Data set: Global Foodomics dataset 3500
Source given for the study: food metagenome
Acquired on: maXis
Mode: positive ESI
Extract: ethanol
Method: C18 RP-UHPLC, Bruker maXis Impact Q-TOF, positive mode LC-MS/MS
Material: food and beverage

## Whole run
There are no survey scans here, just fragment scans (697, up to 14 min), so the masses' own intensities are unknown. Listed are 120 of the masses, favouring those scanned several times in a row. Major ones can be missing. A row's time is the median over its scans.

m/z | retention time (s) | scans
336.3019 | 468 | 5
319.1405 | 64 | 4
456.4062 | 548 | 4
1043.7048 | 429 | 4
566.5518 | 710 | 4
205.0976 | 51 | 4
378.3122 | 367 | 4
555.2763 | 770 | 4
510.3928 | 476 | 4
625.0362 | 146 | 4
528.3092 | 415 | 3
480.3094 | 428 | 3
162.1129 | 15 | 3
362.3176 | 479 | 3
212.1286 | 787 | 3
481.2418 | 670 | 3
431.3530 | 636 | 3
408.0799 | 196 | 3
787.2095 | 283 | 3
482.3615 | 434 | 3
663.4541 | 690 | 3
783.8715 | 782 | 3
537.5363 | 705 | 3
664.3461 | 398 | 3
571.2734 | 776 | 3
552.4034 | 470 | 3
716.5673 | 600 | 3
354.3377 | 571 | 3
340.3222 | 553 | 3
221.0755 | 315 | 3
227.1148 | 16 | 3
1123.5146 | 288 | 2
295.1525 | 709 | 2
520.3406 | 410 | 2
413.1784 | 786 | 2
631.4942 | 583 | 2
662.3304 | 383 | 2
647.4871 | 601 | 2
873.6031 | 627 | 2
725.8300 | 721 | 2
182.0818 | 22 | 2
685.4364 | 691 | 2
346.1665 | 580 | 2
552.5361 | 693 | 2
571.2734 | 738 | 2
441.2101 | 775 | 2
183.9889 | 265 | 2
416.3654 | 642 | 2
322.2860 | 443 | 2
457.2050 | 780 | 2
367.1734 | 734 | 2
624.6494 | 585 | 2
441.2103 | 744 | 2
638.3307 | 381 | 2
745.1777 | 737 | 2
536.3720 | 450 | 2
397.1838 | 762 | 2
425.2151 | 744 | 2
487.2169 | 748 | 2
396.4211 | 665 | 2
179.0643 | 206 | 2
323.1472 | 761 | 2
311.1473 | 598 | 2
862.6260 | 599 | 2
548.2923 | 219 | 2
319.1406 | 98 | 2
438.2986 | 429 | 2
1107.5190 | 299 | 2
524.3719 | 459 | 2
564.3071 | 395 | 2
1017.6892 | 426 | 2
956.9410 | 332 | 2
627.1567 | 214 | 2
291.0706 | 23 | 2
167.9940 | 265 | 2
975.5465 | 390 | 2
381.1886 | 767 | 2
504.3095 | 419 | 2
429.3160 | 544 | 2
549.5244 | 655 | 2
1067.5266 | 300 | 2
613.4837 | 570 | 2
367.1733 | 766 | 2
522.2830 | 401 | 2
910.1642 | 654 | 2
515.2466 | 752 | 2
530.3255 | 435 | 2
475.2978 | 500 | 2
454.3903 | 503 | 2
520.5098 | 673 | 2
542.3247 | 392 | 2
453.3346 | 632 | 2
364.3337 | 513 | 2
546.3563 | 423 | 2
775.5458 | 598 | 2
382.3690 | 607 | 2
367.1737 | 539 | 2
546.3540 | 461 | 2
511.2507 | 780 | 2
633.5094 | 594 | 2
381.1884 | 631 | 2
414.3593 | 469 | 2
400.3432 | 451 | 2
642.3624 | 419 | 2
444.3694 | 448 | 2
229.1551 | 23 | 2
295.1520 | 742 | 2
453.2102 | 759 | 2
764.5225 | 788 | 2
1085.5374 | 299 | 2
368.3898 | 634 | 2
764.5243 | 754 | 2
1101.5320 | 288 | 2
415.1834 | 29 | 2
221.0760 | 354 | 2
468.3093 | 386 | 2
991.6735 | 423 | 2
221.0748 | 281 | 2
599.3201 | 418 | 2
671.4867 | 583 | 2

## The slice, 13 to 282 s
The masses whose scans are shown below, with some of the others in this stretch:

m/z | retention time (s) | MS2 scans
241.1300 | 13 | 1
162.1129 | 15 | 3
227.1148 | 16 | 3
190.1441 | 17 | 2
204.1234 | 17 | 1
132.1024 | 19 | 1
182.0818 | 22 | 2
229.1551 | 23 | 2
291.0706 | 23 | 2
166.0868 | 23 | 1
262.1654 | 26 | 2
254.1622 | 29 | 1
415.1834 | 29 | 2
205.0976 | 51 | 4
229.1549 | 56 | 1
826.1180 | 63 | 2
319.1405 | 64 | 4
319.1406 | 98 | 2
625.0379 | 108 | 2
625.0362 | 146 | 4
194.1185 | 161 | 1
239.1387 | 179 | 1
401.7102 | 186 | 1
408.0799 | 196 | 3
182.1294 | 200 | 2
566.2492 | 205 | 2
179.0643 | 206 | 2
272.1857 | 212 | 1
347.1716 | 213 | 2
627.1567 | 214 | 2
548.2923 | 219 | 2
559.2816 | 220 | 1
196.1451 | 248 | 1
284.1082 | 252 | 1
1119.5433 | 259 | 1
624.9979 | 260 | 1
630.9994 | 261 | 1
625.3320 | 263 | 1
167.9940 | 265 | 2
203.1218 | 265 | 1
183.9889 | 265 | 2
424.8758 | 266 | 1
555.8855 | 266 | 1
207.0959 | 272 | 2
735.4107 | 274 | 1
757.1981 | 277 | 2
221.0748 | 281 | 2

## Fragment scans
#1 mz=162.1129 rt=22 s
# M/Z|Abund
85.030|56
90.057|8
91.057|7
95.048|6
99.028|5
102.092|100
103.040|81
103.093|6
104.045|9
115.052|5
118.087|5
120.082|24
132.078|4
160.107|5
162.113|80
Ion formula C7H16NO3+; adduct and structure open. This scan alone may not settle the call. Estimated probability 0.98.
Peak assignments: 118.087 C5H12NO2+ (C2H4O lost); 103.040 C4H7O3+ (C3H9N lost); 102.092 C5H12NO+ (C2H4O2 lost)

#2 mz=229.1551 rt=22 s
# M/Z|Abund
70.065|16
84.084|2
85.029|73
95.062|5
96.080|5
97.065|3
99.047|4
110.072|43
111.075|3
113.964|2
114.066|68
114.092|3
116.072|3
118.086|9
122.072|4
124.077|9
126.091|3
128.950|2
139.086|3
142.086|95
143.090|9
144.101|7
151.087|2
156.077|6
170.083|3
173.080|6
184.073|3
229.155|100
Likely formula C11H20N2O3 ([M+H]+, ion C11H21N2O3+). Estimated probability 0.80.
Peak assignments: 229.155 C11H21N2O3+ precursor; 142.086 C7H12NO2+ (C4H9NO lost); 124.077 C7H10NO+ (C4H11NO2 lost); 118.086 C5H12NO2+ (C6H9NO lost); 95.062 C5H7N2+ (C6H14O3 lost); 85.029 C4H5O2+ (C7H16N2O lost); 70.065 C4H8N+ (C7H13NO3 lost)

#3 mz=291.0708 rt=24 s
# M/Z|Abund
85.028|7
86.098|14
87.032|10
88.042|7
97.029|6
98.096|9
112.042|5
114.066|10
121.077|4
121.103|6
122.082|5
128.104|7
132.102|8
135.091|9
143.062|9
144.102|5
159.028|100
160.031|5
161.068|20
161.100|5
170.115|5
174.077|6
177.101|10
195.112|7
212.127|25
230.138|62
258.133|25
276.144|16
[M+Na]+ of C10H12N4O5, probably Inosine, O=c1nc[nH]c2c1ncn2C1OC(CO)C(O)C1O. Some main peaks are unassigned, so the spectrum may be mixed.

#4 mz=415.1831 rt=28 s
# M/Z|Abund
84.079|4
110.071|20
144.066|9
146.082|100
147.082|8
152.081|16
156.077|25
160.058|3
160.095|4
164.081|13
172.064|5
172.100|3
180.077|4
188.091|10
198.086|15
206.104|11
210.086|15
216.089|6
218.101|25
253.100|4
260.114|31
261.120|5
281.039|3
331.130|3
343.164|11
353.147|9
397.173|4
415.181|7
Tentative composition C16H31O12+. This scan alone may not settle the call. Some main peaks are unassigned, so the spectrum may be mixed.

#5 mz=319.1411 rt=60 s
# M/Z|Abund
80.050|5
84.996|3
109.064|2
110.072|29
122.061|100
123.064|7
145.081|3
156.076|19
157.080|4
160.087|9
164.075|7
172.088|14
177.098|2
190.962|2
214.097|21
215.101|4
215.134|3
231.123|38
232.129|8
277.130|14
Likely formula C15H18N4O4 ([M+H]+, ion C15H19N4O4+). Estimated probability 0.88.
Peak assignments: 277.130 C13H17N4O3+ (C2H2O lost); 172.088 C10H10N3+ (C5H9NO4 lost); 160.087 C9H10N3+ (C6H9NO4 lost); 122.061 C7H8NO+ (C8H11N3O3 lost); 110.072 C5H8N3+; 80.050 C5H6N+
Candidates for C15H18N4O4 [M+H]+, with the chance of each: CC(=O)c1cccn1CCC(=O)NC(Cc1cnc[nH]1)C(=O)O (in silico): 17%; none of these: 83%

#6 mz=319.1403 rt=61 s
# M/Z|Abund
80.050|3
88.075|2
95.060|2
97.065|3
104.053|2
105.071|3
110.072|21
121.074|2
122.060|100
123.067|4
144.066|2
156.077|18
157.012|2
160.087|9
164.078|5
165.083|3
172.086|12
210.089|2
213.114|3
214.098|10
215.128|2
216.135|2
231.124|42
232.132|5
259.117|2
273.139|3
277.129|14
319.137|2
Likely formula C15H18N4O4 ([M+H]+, ion C15H19N4O4+). Estimated probability 0.88. Likely class: Carboxylic acids and derivatives.
Peak assignments: 214.098 C12H12N3O+ (C3H7NO3 lost); 160.087 C9H10N3+ (C6H9NO4 lost); 156.077 C6H10N3O2+ (C9H9NO2 lost); 123.067 C5H7N4+ (C10H12O4 lost); 122.060 C7H8NO+ (C8H11N3O3 lost); 110.072 C5H8N3+
Candidates for C15H18N4O4 [M+H]+, with the chance of each: CC(=O)c1cccn1CCC(=O)NC(Cc1cnc[nH]1)C(=O)O (in silico): 17%; none of these: 83%

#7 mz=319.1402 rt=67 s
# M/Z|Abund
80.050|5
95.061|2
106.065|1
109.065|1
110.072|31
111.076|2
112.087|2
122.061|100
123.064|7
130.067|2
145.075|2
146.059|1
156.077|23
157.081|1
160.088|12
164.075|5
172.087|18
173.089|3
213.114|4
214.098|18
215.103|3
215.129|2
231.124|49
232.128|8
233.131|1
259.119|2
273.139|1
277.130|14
Likely formula C15H18N4O4 ([M+H]+, ion C15H19N4O4+). Estimated probability 0.89.
Peak assignments: 277.130 C13H17N4O3+ (C2H2O lost); 214.098 C12H12N3O+ (C3H7NO3 lost); 172.087 C10H10N3+ (C5H9NO4 lost); 160.088 C9H10N3+ (C6H9NO4 lost); 156.077 C6H10N3O2+ (C9H9NO2 lost); 122.061 C7H8NO+ (C8H11N3O3 lost); 110.072 C5H8N3+; 80.050 C5H6N+
Candidates for C15H18N4O4 [M+H]+, with the chance of each: CC(=O)c1cccn1CCC(=O)NC(Cc1cnc[nH]1)C(=O)O (in silico): 17%; none of these: 83%

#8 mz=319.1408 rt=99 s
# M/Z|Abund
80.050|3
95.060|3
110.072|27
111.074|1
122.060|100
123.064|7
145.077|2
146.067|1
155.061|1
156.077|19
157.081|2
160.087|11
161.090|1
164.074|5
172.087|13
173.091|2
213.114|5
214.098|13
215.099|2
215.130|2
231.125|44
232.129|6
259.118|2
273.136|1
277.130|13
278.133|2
Likely formula C15H18N4O4 ([M+H]+, ion C15H19N4O4+). Estimated probability 0.90. Likely class: Carboxylic acids and derivatives.
Peak assignments: 277.130 C13H17N4O3+ (C2H2O lost); 231.125 C12H15N4O+ (C3H4O3 lost); 214.098 C12H12N3O+ (C3H7NO3 lost); 172.087 C10H10N3+ (C5H9NO4 lost); 160.087 C9H10N3+ (C6H9NO4 lost); 156.077 C6H10N3O2+ (C9H9NO2 lost); 122.060 C7H8NO+ (C8H11N3O3 lost); 110.072 C5H8N3+
Candidates for C15H18N4O4 [M+H]+, with the chance of each: CC(=O)c1cccn1CCC(=O)NC(Cc1cnc[nH]1)C(=O)O (in silico): 17%; none of these: 83%

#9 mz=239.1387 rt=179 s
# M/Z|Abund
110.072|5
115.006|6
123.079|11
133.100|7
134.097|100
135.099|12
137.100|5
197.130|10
By mass alone: 134.097 C9H12N+.

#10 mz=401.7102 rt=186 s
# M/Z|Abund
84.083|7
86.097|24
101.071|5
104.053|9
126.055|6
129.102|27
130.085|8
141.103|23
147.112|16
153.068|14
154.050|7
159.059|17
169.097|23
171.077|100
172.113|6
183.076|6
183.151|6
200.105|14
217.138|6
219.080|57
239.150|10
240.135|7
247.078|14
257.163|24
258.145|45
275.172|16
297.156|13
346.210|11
By mass alone: 172.113 C12H14N+, 171.077 C7H11N2O3+, 141.103 C7H13N2O+, 126.055 C6H8NO2+, 101.071 C4H9N2O+, 86.097 C5H12N+. Possible markers: 86.097 (leucine or isoleucine immonium).

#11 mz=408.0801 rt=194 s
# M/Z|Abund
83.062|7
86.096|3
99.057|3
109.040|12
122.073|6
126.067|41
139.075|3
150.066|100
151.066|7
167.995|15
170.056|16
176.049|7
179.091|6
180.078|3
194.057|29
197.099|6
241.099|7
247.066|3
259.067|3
By mass alone: 150.066 C7H8N3O+, 126.067 C5H8N3O+, 109.040 C5H5N2O+.

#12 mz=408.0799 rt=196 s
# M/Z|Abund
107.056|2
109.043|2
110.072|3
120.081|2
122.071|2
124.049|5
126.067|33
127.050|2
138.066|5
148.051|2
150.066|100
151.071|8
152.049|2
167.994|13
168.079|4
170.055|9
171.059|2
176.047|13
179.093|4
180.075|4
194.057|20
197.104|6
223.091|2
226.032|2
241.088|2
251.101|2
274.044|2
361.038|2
By mass alone: 150.066 C7H8N3O+, 126.067 C5H8N3O+.

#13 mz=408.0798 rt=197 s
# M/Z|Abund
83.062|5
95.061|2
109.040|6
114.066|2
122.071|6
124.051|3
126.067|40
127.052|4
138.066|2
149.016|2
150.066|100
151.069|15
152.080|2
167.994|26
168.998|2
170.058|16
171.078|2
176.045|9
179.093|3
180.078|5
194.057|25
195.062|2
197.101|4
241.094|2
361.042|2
By mass alone: 150.066 C7H8N3O+, 126.067 C5H8N3O+, 109.040 C5H5N2O+.

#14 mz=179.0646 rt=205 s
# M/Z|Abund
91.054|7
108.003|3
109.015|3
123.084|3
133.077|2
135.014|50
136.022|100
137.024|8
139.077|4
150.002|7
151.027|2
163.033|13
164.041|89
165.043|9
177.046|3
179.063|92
Tentative formulas, best first: C9H11N2S+ 0.90. If right, neutral C9H10N2S, [M+H]+. If C9H11N2S+: peaks explained: 163.033 C8H7N2S+, 136.022 C7H6NS+, 91.054 C7H7+.

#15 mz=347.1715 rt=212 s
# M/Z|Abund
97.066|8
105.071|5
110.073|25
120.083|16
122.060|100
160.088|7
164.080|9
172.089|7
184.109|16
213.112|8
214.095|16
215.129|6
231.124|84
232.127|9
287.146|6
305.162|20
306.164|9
Mass differences fit C2H2O to 305.162. By mass alone: 122.060 C7H8NO+.

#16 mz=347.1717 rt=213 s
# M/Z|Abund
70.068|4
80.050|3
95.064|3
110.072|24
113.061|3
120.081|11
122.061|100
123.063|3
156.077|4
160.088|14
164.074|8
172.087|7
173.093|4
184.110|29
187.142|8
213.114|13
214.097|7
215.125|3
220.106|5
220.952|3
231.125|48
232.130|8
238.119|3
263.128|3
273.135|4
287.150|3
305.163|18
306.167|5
Mass differences fit C2H2O to 305.163. By mass alone: 172.087 C10H10N3+, 160.088 C9H10N3+, 122.061 C7H8NO+, 110.072 C5H8N3+. Possible markers: 110.072 (histidine immonium). Tentative formulas, best first: C17H23N4O4+ 0.48.

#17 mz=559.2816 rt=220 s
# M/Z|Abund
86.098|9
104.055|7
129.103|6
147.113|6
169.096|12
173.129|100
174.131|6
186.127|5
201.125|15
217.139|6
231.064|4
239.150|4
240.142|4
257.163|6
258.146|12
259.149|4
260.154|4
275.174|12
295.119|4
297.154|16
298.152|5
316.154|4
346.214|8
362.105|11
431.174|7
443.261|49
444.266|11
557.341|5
By mass alone: 173.129 C8H17N2O2+, 147.113 C6H15N2O2+, 129.103 C6H13N2O+.

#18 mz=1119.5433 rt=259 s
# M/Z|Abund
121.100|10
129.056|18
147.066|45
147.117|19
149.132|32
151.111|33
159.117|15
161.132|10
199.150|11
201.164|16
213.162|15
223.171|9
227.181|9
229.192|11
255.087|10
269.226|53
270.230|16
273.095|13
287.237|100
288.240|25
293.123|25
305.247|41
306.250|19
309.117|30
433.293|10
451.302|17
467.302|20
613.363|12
By mass alone: 147.066 C6H11O4+, 129.056 C6H9O3+.

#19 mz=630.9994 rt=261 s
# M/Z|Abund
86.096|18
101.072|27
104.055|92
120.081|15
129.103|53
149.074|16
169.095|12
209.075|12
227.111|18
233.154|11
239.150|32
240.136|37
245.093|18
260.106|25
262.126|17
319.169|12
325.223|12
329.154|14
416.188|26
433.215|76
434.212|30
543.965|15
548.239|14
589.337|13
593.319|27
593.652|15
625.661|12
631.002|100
By mass alone: 129.103 C6H13N2O+, 120.081 C8H10N+, 101.072 C4H9N2O+. Possible markers: 120.081 (phenylalanine immonium).

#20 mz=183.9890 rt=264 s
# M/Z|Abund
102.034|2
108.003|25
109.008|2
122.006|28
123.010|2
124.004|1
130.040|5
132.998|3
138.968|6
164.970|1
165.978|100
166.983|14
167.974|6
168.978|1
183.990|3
Tentatively 2-hydroxysulfanyl-1,3-benzothiazole, OSc1nc2ccccc2s1 (C7H5NOS2, [M+H]+). Estimated probability 0.60.
Peak assignments: 183.990 C7H6NOS2+ precursor; 165.978 C7H4NS2+ (H2O lost); 122.006 C6H4NS+ (CH2OS lost); 108.003 C6H4S+•
Candidates for C7H5NOS2 [M+H]+, with the chance of each: 2-hydroxysulfanyl-1,3-benzothiazole, OSc1nc2ccccc2s1: 60%; none of these: 40%

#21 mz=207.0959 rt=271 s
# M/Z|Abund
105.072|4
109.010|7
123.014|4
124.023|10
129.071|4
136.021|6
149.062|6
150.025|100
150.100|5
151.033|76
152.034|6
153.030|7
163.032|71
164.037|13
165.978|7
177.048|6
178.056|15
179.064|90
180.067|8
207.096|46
Tentatively N,N-diethyl-1,3-benzothiazol-2-amine, CCN(CC)c1nc2ccccc2s1 (C11H14N2S, [M+H]+). Estimated probability 0.66. Likely class: Benzothiazoles.
Peak assignments: 207.096 C11H15N2S+ precursor; 179.064 C9H11N2S+ (C2H4 lost); 178.056 C9H10N2S+•; 163.032 C8H7N2S+ (C3H8 lost); 151.033 C7H7N2S+ (C4H8 lost); 150.025 C7H6N2S+•; 109.010 C6H5S+ (C5H10N2 lost)
Candidates for C11H14N2S [M+H]+, with the chance of each: N,N-diethyl-1,3-benzothiazol-2-amine, CCN(CC)c1nc2ccccc2s1: 66%; none of these: 34%

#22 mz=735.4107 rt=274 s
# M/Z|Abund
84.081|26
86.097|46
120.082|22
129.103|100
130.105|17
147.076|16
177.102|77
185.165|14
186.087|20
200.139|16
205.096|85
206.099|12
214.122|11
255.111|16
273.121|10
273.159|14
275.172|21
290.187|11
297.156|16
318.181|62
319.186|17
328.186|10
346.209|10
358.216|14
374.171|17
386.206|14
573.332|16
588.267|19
By mass alone: 129.103 C6H13N2O+, 86.097 C5H12N+, 84.081 C5H10N+. Possible markers: 86.097 (leucine or isoleucine immonium), 84.081 (lysine or pipecolate immonium).

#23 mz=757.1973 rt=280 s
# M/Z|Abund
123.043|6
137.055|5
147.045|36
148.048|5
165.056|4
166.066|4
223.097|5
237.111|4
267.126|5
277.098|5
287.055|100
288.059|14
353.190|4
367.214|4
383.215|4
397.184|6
Tentative composition C36H37O18+. Estimated probability 0.76.
Peak assignments: 287.055 C15H11O6+; 223.097 C12H15O4+; 165.056 C9H9O3+; 147.045 C9H7O2+

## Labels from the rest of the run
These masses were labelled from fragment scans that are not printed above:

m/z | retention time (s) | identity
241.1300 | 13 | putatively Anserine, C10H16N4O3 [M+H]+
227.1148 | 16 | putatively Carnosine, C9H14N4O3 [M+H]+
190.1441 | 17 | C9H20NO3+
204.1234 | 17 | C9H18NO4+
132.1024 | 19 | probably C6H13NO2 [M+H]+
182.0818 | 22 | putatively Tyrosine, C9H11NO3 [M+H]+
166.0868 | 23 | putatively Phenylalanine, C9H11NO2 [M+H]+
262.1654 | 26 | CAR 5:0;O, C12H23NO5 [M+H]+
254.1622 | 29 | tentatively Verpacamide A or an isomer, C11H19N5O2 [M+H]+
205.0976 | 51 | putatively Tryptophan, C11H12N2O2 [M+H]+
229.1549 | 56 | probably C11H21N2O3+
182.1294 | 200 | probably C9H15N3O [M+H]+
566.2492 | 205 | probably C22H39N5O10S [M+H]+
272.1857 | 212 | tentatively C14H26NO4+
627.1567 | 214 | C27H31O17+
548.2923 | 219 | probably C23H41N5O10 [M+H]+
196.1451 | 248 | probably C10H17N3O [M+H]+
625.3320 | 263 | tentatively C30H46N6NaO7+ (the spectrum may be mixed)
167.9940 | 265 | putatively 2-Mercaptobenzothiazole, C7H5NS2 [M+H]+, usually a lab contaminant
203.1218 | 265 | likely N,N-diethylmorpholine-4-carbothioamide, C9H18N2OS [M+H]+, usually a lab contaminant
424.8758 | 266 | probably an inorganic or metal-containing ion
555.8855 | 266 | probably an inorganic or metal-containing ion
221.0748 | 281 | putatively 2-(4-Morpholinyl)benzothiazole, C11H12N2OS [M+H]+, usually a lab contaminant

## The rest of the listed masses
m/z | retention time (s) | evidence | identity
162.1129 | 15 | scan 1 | probably C7H16NO3+
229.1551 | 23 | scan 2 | probably C11H20N2O3 [M+H]+
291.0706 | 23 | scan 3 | likely Inosine, C10H12N4O5 [M+Na]+ (the spectrum may be mixed)
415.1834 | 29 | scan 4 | tentatively C16H31O12+ (the spectrum may be mixed)
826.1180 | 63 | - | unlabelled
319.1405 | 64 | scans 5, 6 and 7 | probably C15H18N4O4 [M+H]+
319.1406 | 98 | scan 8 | probably C15H18N4O4 [M+H]+
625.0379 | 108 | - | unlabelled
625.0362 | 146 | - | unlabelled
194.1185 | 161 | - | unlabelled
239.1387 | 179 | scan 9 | unlabelled
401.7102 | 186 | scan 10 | unlabelled
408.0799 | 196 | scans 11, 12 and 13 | unlabelled
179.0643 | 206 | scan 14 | unlabelled
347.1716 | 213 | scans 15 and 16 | unlabelled
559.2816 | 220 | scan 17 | unlabelled
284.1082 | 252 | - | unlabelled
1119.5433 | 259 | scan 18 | unlabelled
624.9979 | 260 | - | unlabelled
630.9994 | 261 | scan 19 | unlabelled
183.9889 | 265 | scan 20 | tentatively 2-hydroxysulfanyl-1,3-benzothiazole, C7H5NOS2 [M+H]+, usually a lab contaminant
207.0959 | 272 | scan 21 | tentatively N,N-diethyl-1,3-benzothiazol-2-amine, C11H14N2S [M+H]+, usually a lab contaminant
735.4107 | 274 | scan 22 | unlabelled
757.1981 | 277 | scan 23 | tentatively C36H37O18+